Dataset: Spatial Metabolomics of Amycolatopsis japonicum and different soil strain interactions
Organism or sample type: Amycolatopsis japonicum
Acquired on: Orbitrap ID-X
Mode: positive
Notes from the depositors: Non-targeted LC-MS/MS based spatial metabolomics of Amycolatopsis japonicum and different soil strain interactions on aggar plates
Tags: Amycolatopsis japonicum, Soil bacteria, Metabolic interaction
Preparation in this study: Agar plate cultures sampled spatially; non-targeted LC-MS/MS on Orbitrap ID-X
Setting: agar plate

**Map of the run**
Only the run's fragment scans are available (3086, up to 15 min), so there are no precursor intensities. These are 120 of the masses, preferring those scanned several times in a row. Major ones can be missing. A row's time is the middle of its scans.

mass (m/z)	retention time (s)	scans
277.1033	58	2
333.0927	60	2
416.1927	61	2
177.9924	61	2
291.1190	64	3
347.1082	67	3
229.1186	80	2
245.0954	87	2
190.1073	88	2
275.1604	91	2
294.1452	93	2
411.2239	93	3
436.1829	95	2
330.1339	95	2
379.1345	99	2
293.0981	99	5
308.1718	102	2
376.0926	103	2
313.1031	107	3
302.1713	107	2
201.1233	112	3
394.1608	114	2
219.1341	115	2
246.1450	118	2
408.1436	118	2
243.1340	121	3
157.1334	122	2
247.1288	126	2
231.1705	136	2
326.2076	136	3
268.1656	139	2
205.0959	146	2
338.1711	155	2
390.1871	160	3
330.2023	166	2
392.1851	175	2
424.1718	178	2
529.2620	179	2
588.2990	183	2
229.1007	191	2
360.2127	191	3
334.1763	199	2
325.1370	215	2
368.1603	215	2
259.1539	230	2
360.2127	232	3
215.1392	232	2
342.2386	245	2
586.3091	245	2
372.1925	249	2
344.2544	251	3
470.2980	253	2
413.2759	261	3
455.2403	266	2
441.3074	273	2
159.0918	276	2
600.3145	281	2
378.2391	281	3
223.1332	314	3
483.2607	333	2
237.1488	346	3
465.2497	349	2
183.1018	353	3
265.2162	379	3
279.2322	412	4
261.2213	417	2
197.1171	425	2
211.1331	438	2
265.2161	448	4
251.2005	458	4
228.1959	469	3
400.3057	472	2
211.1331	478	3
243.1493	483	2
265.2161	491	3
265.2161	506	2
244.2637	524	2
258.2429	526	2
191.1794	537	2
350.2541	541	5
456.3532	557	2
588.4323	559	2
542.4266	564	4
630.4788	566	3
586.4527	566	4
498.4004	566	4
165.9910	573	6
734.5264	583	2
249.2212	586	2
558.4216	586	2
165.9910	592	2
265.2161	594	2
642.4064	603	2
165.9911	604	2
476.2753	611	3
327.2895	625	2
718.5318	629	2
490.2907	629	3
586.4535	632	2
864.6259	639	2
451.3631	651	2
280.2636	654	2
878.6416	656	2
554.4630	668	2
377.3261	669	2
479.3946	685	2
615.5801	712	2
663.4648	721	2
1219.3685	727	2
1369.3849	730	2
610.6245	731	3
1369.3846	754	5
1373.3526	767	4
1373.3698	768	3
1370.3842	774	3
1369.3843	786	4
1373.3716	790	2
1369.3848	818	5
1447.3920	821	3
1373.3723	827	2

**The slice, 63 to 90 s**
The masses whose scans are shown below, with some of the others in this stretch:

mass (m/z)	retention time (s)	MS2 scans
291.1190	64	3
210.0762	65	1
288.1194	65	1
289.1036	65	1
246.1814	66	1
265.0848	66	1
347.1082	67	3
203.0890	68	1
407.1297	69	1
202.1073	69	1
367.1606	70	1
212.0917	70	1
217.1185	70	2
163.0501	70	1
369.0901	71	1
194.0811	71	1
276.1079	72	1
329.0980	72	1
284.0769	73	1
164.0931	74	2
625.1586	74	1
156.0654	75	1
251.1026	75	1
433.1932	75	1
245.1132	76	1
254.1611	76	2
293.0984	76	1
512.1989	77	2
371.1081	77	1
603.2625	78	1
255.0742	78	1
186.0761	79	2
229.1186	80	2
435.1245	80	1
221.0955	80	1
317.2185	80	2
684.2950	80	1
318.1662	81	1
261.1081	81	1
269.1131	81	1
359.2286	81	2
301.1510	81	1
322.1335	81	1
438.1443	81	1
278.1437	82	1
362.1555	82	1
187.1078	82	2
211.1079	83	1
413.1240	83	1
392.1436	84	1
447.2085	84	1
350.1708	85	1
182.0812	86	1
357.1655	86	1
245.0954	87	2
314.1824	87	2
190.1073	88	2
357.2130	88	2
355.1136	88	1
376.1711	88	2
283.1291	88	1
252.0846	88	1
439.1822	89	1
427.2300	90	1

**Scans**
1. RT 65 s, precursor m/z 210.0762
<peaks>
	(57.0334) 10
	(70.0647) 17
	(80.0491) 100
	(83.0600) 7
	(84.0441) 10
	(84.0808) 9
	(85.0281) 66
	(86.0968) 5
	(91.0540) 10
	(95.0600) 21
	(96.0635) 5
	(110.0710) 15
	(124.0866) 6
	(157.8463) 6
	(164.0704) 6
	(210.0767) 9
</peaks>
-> The ion is C10H12NO4+. Estimated probability 0.99.
Assigned peaks: m/z 57.0334 C3H5O+; m/z 70.0647 C4H8N+; m/z 80.0491 C5H6N+; m/z 84.0441 C4H6NO+; m/z 85.0281 C4H5O2+; m/z 91.0540 C7H7+; m/z 164.0704 C9H10NO2+ (CH2O2 lost); m/z 210.0767 C10H12NO4+ (precursor)

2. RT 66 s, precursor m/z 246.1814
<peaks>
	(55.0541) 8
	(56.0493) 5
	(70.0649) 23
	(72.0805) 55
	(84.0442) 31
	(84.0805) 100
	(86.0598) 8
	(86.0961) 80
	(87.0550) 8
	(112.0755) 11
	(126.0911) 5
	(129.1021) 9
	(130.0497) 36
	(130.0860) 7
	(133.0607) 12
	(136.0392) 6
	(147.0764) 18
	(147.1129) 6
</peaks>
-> The ion is C11H24N3O3+. Estimated probability 1.00. Class: Carboxylic acids and derivatives. May be an in-source fragment.
Assigned peaks: m/z 55.0541 C4H7+; m/z 56.0493 C3H6N+; m/z 70.0649 C4H8N+; m/z 72.0805 C4H10N+; m/z 84.0442 C4H6NO+; m/z 84.0805 C5H10N+; m/z 86.0598 C4H8NO+; m/z 86.0961 C5H12N+; m/z 87.0550 C3H7N2O+; m/z 112.0755 C6H10NO+; m/z 126.0911 C7H12NO+; m/z 129.1021 C6H13N2O+; m/z 130.0497 C5H8NO3+; m/z 130.0860 C6H12NO2+; m/z 133.0607 C4H9N2O3+; m/z 147.0764 C5H11N2O3+ (C6H13N lost); m/z 147.1129 C6H15N2O2+ (C5H9NO lost)

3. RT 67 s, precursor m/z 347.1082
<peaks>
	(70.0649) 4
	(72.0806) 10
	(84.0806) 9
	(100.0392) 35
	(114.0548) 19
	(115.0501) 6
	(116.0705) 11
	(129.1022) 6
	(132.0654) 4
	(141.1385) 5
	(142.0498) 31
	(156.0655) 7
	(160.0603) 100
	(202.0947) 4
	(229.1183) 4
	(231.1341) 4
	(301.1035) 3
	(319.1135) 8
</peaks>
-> Ion formula probably C13H19N2O9+. Estimated probability 0.56.
Assigned peaks: m/z 70.0649 C4H8N+; m/z 72.0806 C4H10N+; m/z 84.0806 C5H10N+; m/z 100.0392 C4H6NO2+; m/z 114.0548 C5H8NO2+; m/z 115.0501 C4H7N2O2+; m/z 116.0705 C5H10NO2+; m/z 129.1022 C6H13N2O+; m/z 142.0498 C6H8NO3+; m/z 156.0655 C7H10NO3+; m/z 160.0603 C6H10NO4+; m/z 229.1183 C10H17N2O4+; m/z 231.1341 C10H19N2O4+; m/z 319.1135 C12H19N2O8+ (CO lost)

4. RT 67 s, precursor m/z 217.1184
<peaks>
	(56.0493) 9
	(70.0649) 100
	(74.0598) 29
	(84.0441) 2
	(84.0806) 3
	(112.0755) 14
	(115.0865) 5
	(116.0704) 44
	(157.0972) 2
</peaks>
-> The ion is C9H17N2O4+. Estimated probability 1.00. Class: Carboxylic acids and derivatives.
Assigned peaks: m/z 56.0493 C3H6N+; m/z 70.0649 C4H8N+; m/z 74.0598 C3H8NO+; m/z 112.0755 C6H10NO+; m/z 115.0865 C5H11N2O+; m/z 116.0704 C5H10NO2+

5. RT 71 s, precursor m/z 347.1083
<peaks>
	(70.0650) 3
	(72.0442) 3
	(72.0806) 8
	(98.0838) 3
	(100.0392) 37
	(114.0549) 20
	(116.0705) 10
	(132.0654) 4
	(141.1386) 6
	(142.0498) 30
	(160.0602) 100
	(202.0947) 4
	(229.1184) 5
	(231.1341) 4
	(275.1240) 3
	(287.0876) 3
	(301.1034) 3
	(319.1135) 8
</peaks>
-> Ion formula probably C13H19N2O9+. Estimated probability 0.56.
Assigned peaks: m/z 72.0806 C4H10N+; m/z 100.0392 C4H6NO2+; m/z 114.0549 C5H8NO2+; m/z 116.0705 C5H10NO2+; m/z 132.0654 C5H10NO3+; m/z 142.0498 C6H8NO3+; m/z 160.0602 C6H10NO4+; m/z 229.1184 C10H17N2O4+; m/z 231.1341 C10H19N2O4+; m/z 319.1135 C12H19N2O8+ (CO lost)

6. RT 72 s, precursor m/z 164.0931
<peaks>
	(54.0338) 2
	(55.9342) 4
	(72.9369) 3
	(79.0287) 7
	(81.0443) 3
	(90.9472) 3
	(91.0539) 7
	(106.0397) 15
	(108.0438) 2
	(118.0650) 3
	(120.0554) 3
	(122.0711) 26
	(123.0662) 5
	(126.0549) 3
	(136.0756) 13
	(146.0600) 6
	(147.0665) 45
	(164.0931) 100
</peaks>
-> Ion C7H10N5+, likely [M+H]+ of C7H9N5; structure open. Estimated probability 0.99.
Assigned peaks: m/z 54.0338 C3H4N+; m/z 79.0287 C4H3N2+ (C3H7N3 lost); m/z 81.0443 C4H5N2+ (C3H5N3 lost); m/z 106.0397 C5H4N3+ (C2H6N2 lost); m/z 120.0554 C6H6N3+ (CH4N2 lost); m/z 122.0711 C6H8N3+ (CH2N2 lost); m/z 123.0662 C5H7N4+ (C2H3N lost); m/z 147.0665 C7H7N4+ (NH3 lost); m/z 164.0931 C7H10N5+ (precursor)

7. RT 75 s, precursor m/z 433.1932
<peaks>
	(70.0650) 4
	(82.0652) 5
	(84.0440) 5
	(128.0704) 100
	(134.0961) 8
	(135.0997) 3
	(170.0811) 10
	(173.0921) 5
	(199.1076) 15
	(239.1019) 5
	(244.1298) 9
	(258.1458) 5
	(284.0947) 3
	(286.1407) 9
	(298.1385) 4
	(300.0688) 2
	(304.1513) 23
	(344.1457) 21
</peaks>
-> Ion formula probably C17H29N4O9+. Another ion of the same compound would help confirm this. Estimated probability 0.66.
Assigned peaks: m/z 82.0652 C5H8N+; m/z 84.0440 C4H6NO+; m/z 128.0704 C6H10NO2+; m/z 134.0961 C9H12N+; m/z 170.0811 C8H12NO3+; m/z 173.0921 C7H13N2O3+; m/z 199.1076 C9H15N2O3+; m/z 239.1019 C11H15N2O4+

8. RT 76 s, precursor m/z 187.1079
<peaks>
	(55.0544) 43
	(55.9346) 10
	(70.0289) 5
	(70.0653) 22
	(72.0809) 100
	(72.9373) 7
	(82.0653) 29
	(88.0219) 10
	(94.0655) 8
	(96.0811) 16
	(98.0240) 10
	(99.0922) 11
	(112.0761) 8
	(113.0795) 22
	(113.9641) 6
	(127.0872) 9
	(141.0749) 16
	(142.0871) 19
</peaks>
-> Ion C8H15N2O3+, likely [M+H]+ of C8H14N2O3; structure open. Estimated probability 0.84. Class: Carboxylic acids and derivatives.
Assigned peaks: m/z 55.0544 C4H7+; m/z 70.0289 C3H4NO+; m/z 70.0653 C4H8N+; m/z 72.0809 C4H10N+; m/z 82.0653 C5H8N+; m/z 94.0655 C6H8N+ (C2H7NO3 lost); m/z 96.0811 C6H10N+ (C2H5NO3 lost); m/z 98.0240 C4H4NO2+ (C4H11NO lost); m/z 99.0922 C5H11N2+ (C3H4O3 lost); m/z 112.0761 C6H10NO+ (C2H5NO2 lost); m/z 127.0872 C6H11N2O+ (C2H4O2 lost)

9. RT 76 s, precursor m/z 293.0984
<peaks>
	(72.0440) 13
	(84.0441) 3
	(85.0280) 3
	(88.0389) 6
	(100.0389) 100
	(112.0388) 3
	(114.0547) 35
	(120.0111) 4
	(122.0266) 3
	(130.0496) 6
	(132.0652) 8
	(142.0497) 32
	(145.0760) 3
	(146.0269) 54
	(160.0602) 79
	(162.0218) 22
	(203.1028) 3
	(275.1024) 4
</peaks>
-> [M+H]+ of C10H16N2O8, probably EDDS, O=C(O)CC(NCCNC(CC(=O)O)C(=O)O)C(=O)O. Estimated probability 0.73.
Ranked candidates for C10H16N2O8 [M+H]+: EDDS, O=C(O)CC(NCCNC(CC(=O)O)C(=O)O)C(=O)O 0.73; CCN(NC(CC(=O)O)C(=O)O)C(CC(=O)O)C(=O)O 0.04; CC(NC(CC(=O)O)C(=O)O)NC(CC(=O)O)C(=O)O 0.03; O=COCC(NCCNC(CC(=O)O)C(=O)O)C(=O)O 0.03; other 0.17
Assigned peaks: m/z 72.0440 C3H6NO+; m/z 88.0389 C3H6NO2+; m/z 100.0389 C4H6NO2+; m/z 114.0547 C5H8NO2+; m/z 130.0496 C5H8NO3+; m/z 132.0652 C5H10NO3+; m/z 142.0497 C6H8NO3+; m/z 160.0602 C6H10NO4+

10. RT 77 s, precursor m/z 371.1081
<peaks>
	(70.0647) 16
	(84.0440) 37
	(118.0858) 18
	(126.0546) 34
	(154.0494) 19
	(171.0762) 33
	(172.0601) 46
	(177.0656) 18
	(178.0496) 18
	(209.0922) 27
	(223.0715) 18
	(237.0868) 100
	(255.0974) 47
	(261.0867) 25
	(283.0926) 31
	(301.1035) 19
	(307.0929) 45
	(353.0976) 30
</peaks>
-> Ion C15H19N2O9+, likely [M+H]+ of C15H18N2O9; structure open. Estimated probability 0.86.
Assigned peaks: m/z 70.0647 C4H8N+; m/z 84.0440 C4H6NO+; m/z 118.0858 C5H12NO2+; m/z 126.0546 C6H8NO2+; m/z 154.0494 C7H8NO3+; m/z 171.0762 C7H11N2O3+; m/z 172.0601 C7H10NO4+; m/z 177.0656 C9H9N2O2+; m/z 178.0496 C9H8NO3+; m/z 209.0922 C10H13N2O3+; m/z 223.0715 C10H11N2O4+; m/z 237.0868 C11H13N2O4+; m/z 255.0974 C11H15N2O5+; m/z 261.0867 C13H13N2O4+; m/z 283.0926 C12H15N2O6+ (C3H4O3 lost); m/z 301.1035 C12H17N2O7+ (C3H2O2 lost); m/z 307.0929 C14H15N2O6+ (CH2O2 + H2O lost); m/z 353.0976 C15H17N2O8+ (H2O lost)

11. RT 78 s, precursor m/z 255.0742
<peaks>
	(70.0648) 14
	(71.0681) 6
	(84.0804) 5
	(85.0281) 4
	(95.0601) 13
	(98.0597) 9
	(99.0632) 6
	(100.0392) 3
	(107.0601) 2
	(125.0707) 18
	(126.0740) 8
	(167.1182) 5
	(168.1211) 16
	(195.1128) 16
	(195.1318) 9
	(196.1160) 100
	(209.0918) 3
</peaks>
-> Ion formula probably C9H16KN2O4+. Another ion of the same compound would help confirm this. Some main peaks are unassigned, so the spectrum may be mixed.

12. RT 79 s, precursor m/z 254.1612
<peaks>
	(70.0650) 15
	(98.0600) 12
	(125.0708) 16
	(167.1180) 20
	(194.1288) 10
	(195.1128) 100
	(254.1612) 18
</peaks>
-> The ion is C11H20N5O2+. Estimated probability 1.00. Class: Carboxylic acids and derivatives.
Assigned peaks: m/z 70.0650 C4H8N+; m/z 98.0600 C5H8NO+; m/z 125.0708 C6H9N2O+; m/z 167.1180 C9H15N2O+ (C2H5N3O lost); m/z 194.1288 C10H16N3O+ (CH4N2O lost); m/z 195.1128 C10H15N2O2+ (CH5N3 lost); m/z 254.1612 C11H20N5O2+ (precursor)

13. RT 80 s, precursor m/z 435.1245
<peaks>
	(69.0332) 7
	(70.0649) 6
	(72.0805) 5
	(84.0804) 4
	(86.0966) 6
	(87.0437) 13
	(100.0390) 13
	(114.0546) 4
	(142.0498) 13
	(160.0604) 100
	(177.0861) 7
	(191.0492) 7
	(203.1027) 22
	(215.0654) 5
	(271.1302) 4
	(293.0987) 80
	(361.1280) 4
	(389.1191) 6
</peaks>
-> Ion formula probably C16H23N2O12+. Estimated probability 0.51. Class: Carboxylic acids and derivatives.
Assigned peaks: m/z 69.0332 C4H5O+; m/z 70.0649 C4H8N+; m/z 72.0805 C4H10N+; m/z 84.0804 C5H10N+; m/z 86.0966 C5H12N+; m/z 87.0437 C4H7O2+; m/z 100.0390 C4H6NO2+; m/z 142.0498 C6H8NO3+; m/z 160.0604 C6H10NO4+; m/z 177.0861 C6H13N2O4+; m/z 203.1027 C8H15N2O4+; m/z 215.0654 C8H11N2O5+; m/z 389.1191 C15H21N2O10+ (CH2O2 lost)

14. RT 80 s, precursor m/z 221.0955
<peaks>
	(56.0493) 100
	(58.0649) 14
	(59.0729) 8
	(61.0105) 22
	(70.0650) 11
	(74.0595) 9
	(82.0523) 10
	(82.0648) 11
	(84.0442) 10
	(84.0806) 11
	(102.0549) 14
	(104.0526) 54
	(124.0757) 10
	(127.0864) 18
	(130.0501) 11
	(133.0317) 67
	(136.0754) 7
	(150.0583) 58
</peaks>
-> [M+H]+ of C8H16N2O3S; probably Alanyl-methionine, CSCCC(NC(=O)C(C)N)C(=O)O or a near isomer. Estimated probability 0.74. Class: Carboxylic acids and derivatives.
Assigned peaks: m/z 56.0493 C3H6N+; m/z 58.0649 C3H8N+; m/z 61.0105 C2H5S+; m/z 70.0650 C4H8N+; m/z 74.0595 C3H8NO+; m/z 82.0648 C5H8N+; m/z 84.0442 C4H6NO+; m/z 84.0806 C5H10N+; m/z 102.0549 C4H8NO2+; m/z 104.0526 C4H10NS+; m/z 124.0757 C7H10NO+; m/z 127.0864 C6H11N2O+ (C2H6O2S lost); m/z 130.0501 C5H8NO3+ (C3H9NS lost); m/z 133.0317 C5H9O2S+ (C3H8N2O lost); m/z 136.0754 C8H10NO+; m/z 150.0583 C5H12NO2S+ (C3H5NO lost)

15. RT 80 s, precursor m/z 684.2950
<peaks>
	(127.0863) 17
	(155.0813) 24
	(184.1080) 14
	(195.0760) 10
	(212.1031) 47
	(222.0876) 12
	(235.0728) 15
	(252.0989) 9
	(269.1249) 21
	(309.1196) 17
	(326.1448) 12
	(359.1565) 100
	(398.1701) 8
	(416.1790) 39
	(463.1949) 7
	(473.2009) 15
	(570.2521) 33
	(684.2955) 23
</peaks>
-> Ion formula probably C27H42N9O12+. Estimated probability 0.51.
Assigned peaks: m/z 127.0863 C6H11N2O+; m/z 155.0813 C7H11N2O2+; m/z 184.1080 C8H14N3O2+; m/z 195.0760 C9H11N2O3+; m/z 212.1031 C9H14N3O3+; m/z 222.0876 C10H12N3O3+; m/z 235.0728 C12H7N6+; m/z 252.0989 C12H10N7+; m/z 398.1701 C21H24N3O5+; m/z 416.1790 C17H22N9O4+; m/z 570.2521 C23H36N7O10+; m/z 684.2955 C27H42N9O12+ (precursor)

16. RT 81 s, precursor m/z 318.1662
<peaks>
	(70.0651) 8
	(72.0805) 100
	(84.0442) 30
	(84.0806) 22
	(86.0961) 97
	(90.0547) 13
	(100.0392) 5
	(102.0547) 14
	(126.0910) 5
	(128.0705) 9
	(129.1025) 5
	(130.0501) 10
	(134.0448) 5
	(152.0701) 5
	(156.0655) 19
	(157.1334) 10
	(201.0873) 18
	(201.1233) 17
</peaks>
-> Ion C13H24N3O6+, likely [M+H]+ of C13H23N3O6; structure open. Estimated probability 0.96.
Assigned peaks: m/z 70.0651 C4H8N+; m/z 72.0805 C4H10N+; m/z 84.0442 C4H6NO+; m/z 84.0806 C5H10N+; m/z 86.0961 C5H12N+; m/z 90.0547 C3H8NO2+; m/z 100.0392 C4H6NO2+; m/z 102.0547 C4H8NO2+; m/z 126.0910 C7H12NO+; m/z 128.0705 C6H10NO2+; m/z 129.1025 C6H13N2O+; m/z 130.0501 C5H8NO3+; m/z 134.0448 C4H8NO4+; m/z 152.0701 C8H10NO2+; m/z 156.0655 C7H10NO3+; m/z 157.1334 C8H17N2O+; m/z 201.0873 C8H13N2O4+; m/z 201.1233 C9H17N2O3+

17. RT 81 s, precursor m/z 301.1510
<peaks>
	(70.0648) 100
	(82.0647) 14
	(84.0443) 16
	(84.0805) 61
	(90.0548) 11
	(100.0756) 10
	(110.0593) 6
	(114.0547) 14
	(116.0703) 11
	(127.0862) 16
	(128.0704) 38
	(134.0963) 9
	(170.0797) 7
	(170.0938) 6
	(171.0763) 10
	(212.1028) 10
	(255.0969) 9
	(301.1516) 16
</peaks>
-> Ion formula probably C12H21N4O5+. Estimated probability 0.79.
Ranked candidates for C12H20N4O5 [M+H]+: Gln-Pro-Gly, NC(=O)CCC(N)C(=O)N1CCCC1C(=O)NCC(=O)O 0.14; CC(NC(=O)C1CCCN1C(=O)CNC(=O)CN)C(=O)O 0.11; CC(NC(=O)CNC(=O)CNC(=O)C1CCCN1)C(=O)O (in silico) 0.04; other 0.71
Assigned peaks: m/z 70.0648 C4H8N+; m/z 82.0647 C5H8N+; m/z 84.0443 C4H6NO+; m/z 84.0805 C5H10N+; m/z 90.0548 C3H8NO2+; m/z 100.0756 C5H10NO+; m/z 110.0593 C6H8NO+; m/z 114.0547 C5H8NO2+; m/z 116.0703 C5H10NO2+; m/z 127.0862 C6H11N2O+; m/z 128.0704 C6H10NO2+; m/z 134.0963 C9H12N+; m/z 171.0763 C7H11N2O3+; m/z 212.1028 C9H14N3O3+ (C3H7NO2 lost); m/z 255.0969 C11H15N2O5+ (CH6N2 lost); m/z 301.1516 C12H21N4O5+ (precursor)

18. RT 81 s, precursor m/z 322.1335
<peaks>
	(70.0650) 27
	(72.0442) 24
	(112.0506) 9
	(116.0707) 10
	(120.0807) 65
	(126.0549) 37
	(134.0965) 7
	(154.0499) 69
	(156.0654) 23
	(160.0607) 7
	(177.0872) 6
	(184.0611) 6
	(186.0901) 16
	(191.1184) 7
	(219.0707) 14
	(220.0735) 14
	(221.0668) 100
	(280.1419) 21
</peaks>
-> Fragments with one fitting formula: 156.0654 C7H10NO3+, 134.0965 C9H12N+, 126.0549 C6H8NO2+, 120.0807 C8H10N+, 116.0707 C5H10NO2+, 112.0506 C4H6N3O+, 72.0442 C3H6NO+, 70.0650 C4H8N+. Commonly read as 120.0807 (phenylalanine immonium), 70.0650 (proline immonium), though other structures fit.

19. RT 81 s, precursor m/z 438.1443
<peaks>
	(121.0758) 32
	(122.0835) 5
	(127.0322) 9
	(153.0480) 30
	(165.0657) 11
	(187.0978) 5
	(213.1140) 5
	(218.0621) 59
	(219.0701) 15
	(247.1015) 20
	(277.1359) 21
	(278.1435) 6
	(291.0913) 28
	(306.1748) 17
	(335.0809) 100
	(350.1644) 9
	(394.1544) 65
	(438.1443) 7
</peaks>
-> Precursor loses CO2 to 394.1544. Fragments with one fitting formula: 121.0758 C7H9N2+. Candidate ion formulas, none certain: C18H24N5O6S+ 0.38.

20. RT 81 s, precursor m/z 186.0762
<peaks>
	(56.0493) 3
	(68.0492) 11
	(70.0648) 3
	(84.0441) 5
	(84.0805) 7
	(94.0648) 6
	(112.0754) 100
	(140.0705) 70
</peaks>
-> Ion C8H12NO4+, likely [M+H]+ of C8H11NO4; structure open. Estimated probability 0.89.
Ranked candidates for C8H11NO4 [M+H]+: CC(=O)CN1C(=O)CCC1C(=O)O (in silico) 0.09; 1-(2-oxopropanoyl)pyrrolidine-2-carboxylic acid, CC(=O)C(=O)N1CCCC1C(=O)O 0.05; other 0.86
Assigned peaks: m/z 68.0492 C4H6N+; m/z 84.0441 C4H6NO+; m/z 84.0805 C5H10N+; m/z 94.0648 C6H8N+ (C2H4O4 lost); m/z 112.0754 C6H10NO+ (C2H2O3 lost); m/z 140.0705 C7H10NO2+ (CH2O2 lost)

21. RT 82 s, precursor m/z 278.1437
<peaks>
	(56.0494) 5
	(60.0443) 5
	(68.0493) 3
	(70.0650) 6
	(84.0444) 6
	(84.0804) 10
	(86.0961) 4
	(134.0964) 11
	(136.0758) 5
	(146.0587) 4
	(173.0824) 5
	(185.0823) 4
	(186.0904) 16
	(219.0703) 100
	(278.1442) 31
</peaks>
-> Precursor loses C3H9N to 219.0703. Fragments with one fitting formula: 134.0964 C9H12N+, 84.0444 C4H6NO+, 70.0650 C4H8N+, 56.0494 C3H6N+.

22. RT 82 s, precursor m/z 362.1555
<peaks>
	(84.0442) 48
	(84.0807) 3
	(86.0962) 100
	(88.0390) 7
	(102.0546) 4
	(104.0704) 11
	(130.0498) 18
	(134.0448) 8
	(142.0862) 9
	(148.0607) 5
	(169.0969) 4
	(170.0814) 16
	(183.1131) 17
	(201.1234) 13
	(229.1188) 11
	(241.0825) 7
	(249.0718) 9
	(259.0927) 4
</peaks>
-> Ion C14H24N3O8+, likely [M+H]+ of C14H23N3O8; structure open. Estimated probability 0.97.
Assigned peaks: m/z 84.0442 C4H6NO+; m/z 86.0962 C5H12N+; m/z 88.0390 C3H6NO2+; m/z 104.0704 C4H10NO2+; m/z 130.0498 C5H8NO3+; m/z 134.0448 C4H8NO4+; m/z 142.0862 C7H12NO2+; m/z 148.0607 C5H10NO4+; m/z 170.0814 C8H12NO3+; m/z 183.1131 C9H15N2O2+; m/z 201.1234 C9H17N2O3+; m/z 229.1188 C10H17N2O4+; m/z 241.0825 C10H13N2O5+; m/z 249.0718 C8H13N2O7+; m/z 259.0927 C10H15N2O6+

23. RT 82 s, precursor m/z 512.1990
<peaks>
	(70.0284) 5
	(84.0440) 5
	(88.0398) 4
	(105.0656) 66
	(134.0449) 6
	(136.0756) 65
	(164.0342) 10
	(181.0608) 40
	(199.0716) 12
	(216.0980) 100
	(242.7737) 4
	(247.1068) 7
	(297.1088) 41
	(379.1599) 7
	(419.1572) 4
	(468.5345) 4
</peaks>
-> Ion C21H30N5O10+, likely [M+H]+ of C21H29N5O10; structure open. Estimated probability 0.99. Class: Polypeptides.
Ranked candidates for C21H29N5O10 [M+H]+: NC(=O)CCC(NC(=O)C(N)CO)C(=O)NC(Cc1ccc(O)cc1)C(=O)NC(CC(=O)O)C(=O)O (in silico) 0.19; other 0.81
Assigned peaks: m/z 70.0284 C3H4NO+; m/z 84.0440 C4H6NO+; m/z 105.0656 C3H9N2O2+; m/z 134.0449 C4H8NO4+; m/z 136.0756 C8H10NO+; m/z 164.0342 C8H6NO3+; m/z 181.0608 C8H9N2O3+; m/z 199.0716 C8H11N2O4+; m/z 216.0980 C8H14N3O4+; m/z 247.1068 C13H15N2O3+; m/z 297.1088 C13H17N2O6+

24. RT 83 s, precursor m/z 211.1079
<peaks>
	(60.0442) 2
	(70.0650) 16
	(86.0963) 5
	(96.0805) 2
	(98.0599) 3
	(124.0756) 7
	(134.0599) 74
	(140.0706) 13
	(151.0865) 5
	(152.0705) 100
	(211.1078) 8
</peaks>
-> Tentatively CC(=O)NCc1c(CO)cnc(C)c1O (C10H14N2O3, [M+H]+). Estimated probability 0.60.
Ranked candidates for C10H14N2O3 [M+H]+: CC(=O)NCc1c(CO)cnc(C)c1O 0.60; CC(=O)NCc1c(C)cc(C)n(O)c1=O 0.04; other 0.36
Assigned peaks: m/z 70.0650 C4H8N+; m/z 86.0963 C5H12N+; m/z 124.0756 C7H10NO+ (C3H5NO2 lost); m/z 134.0599 C8H8NO+ (C2H7NO2 lost); m/z 140.0706 C7H10NO2+ (C3H5NO lost); m/z 151.0865 C8H11N2O+ (C2H4O2 lost); m/z 152.0705 C8H10NO2+ (C2H5NO lost); m/z 211.1078 C10H15N2O3+ (precursor)

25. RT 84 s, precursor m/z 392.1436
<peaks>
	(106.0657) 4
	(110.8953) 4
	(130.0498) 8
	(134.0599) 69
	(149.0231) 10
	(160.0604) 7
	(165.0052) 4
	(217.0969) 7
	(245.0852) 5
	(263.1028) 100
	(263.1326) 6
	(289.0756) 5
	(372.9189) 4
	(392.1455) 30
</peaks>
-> Fragments with one fitting formula: 160.0604 C6H10NO4+, 130.0498 C5H8NO3+.

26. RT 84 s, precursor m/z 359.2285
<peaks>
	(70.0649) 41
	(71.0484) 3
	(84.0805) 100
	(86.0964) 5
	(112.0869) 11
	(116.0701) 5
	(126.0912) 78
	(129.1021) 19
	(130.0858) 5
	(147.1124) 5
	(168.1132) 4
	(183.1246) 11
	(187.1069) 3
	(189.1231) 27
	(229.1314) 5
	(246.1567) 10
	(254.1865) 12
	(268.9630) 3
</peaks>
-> Ion C16H31N4O5+, likely [M+H]+ of C16H30N4O5; structure open. Estimated probability 0.97. Class: Carboxylic acids and derivatives.
Assigned peaks: m/z 70.0649 C4H8N+; m/z 84.0805 C5H10N+; m/z 86.0964 C5H12N+; m/z 112.0869 C5H10N3+; m/z 116.0701 C5H10NO2+; m/z 126.0912 C7H12NO+; m/z 129.1021 C6H13N2O+; m/z 130.0858 C6H12NO2+; m/z 147.1124 C6H15N2O2+; m/z 168.1132 C8H14N3O+; m/z 183.1246 C8H15N4O+; m/z 189.1231 C8H17N2O3+; m/z 254.1865 C13H24N3O2+

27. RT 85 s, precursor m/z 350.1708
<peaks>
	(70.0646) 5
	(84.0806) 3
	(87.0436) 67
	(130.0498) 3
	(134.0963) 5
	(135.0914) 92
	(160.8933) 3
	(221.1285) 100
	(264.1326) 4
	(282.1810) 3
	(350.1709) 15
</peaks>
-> Ion formula probably C17H24N3O5+. Another ion of the same compound would help confirm this. Estimated probability 0.65.
Assigned peaks: m/z 70.0646 C4H8N+; m/z 87.0436 C4H7O2+; m/z 134.0963 C9H12N+; m/z 135.0914 C8H11N2+; m/z 221.1285 C12H17N2O2+; m/z 350.1709 C17H24N3O5+ (precursor)

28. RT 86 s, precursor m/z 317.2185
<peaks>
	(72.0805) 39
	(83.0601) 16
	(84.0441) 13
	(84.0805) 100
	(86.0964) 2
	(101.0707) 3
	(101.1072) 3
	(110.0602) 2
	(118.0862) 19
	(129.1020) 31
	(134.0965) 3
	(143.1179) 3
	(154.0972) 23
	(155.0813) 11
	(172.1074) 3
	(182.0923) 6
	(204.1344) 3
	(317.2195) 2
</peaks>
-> Ion C14H29N4O4+, likely [M+H]+ of C14H28N4O4; structure open. Estimated probability 0.89.
Ranked candidates for C14H28N4O4 [M+H]+: Lys-Ala-Val, CC(NC(=O)C(N)CCCCN)C(=O)NC(C(=O)O)C(C)C 0.24; other 0.76
Assigned peaks: m/z 72.0805 C4H10N+; m/z 83.0601 C4H7N2+; m/z 84.0441 C4H6NO+; m/z 84.0805 C5H10N+; m/z 118.0862 C5H12NO2+; m/z 129.1020 C6H13N2O+; m/z 154.0972 C7H12N3O+; m/z 155.0813 C7H11N2O2+; m/z 317.2195 C14H29N4O4+ (precursor)

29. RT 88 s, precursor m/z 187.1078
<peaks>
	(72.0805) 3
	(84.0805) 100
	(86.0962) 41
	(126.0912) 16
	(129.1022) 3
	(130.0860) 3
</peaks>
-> The ion is C8H15N2O3+. Estimated probability 0.99.
Assigned peaks: m/z 84.0805 C5H10N+; m/z 86.0962 C5H12N+; m/z 126.0912 C7H12NO+ (CH3NO2 lost)

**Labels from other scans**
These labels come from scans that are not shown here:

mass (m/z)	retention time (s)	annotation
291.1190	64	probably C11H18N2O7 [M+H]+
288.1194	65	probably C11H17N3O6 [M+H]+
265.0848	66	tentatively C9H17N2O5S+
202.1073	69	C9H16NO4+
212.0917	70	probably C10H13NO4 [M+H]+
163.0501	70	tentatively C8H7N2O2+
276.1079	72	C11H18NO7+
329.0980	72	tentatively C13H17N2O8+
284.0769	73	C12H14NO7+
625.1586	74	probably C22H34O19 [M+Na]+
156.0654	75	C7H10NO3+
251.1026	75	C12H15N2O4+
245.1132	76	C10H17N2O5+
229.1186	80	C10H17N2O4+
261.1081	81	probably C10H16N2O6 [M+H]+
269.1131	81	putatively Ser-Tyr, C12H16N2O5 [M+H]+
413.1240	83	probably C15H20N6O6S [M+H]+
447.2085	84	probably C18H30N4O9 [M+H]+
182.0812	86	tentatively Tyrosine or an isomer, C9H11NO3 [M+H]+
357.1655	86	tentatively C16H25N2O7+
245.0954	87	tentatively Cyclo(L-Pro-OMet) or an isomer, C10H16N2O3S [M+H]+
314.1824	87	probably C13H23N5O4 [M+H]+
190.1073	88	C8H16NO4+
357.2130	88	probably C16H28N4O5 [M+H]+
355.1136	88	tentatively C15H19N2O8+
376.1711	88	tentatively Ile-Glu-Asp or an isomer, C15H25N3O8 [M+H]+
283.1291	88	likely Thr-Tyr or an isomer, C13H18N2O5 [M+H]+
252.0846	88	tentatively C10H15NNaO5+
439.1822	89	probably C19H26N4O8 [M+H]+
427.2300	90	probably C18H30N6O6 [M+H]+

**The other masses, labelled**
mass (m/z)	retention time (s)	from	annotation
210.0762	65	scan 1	C10H12NO4+
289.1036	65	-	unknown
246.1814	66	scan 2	C11H24N3O3+
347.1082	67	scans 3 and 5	tentatively C13H19N2O9+
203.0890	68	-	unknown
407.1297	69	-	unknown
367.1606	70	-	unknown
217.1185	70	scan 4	C9H17N2O4+
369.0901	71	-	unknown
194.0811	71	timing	probably [M+H-H2O]+ of the molecule that gives 212.0917 (C10H13NO4)
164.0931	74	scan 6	probably C7H9N5 [M+H]+
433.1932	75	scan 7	tentatively C17H29N4O9+
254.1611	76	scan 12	C11H20N5O2+
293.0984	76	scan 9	likely EDDS, C10H16N2O8 [M+H]+
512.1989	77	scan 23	probably C21H29N5O10 [M+H]+
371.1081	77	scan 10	probably C15H18N2O9 [M+H]+
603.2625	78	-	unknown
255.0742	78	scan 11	tentatively C9H16KN2O4+ (the spectrum may be mixed)
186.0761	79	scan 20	probably C8H11NO4 [M+H]+
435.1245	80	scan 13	tentatively C16H23N2O12+
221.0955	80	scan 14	likely Alanyl-methionine or an isomer, C8H16N2O3S [M+H]+
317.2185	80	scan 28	probably C14H28N4O4 [M+H]+
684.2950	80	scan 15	tentatively C27H42N9O12+
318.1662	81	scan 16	probably C13H23N3O6 [M+H]+
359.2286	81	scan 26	probably C16H30N4O5 [M+H]+
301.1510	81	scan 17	tentatively C12H21N4O5+
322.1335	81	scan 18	unknown
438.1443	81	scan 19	unknown
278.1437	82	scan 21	unknown
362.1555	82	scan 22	probably C14H23N3O8 [M+H]+
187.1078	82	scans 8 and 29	probably C8H14N2O3 [M+H]+
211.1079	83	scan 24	tentatively CC(=O)NCc1c(CO)cnc(C)c1O, C10H14N2O3 [M+H]+
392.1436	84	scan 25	unknown
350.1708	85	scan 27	tentatively C17H24N3O5+

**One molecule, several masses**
- At 70 s, 2 masses probably come from one molecule, C10H13NO4: 212.0917 [M+H]+ and 194.0811 [M+H-H2O]+.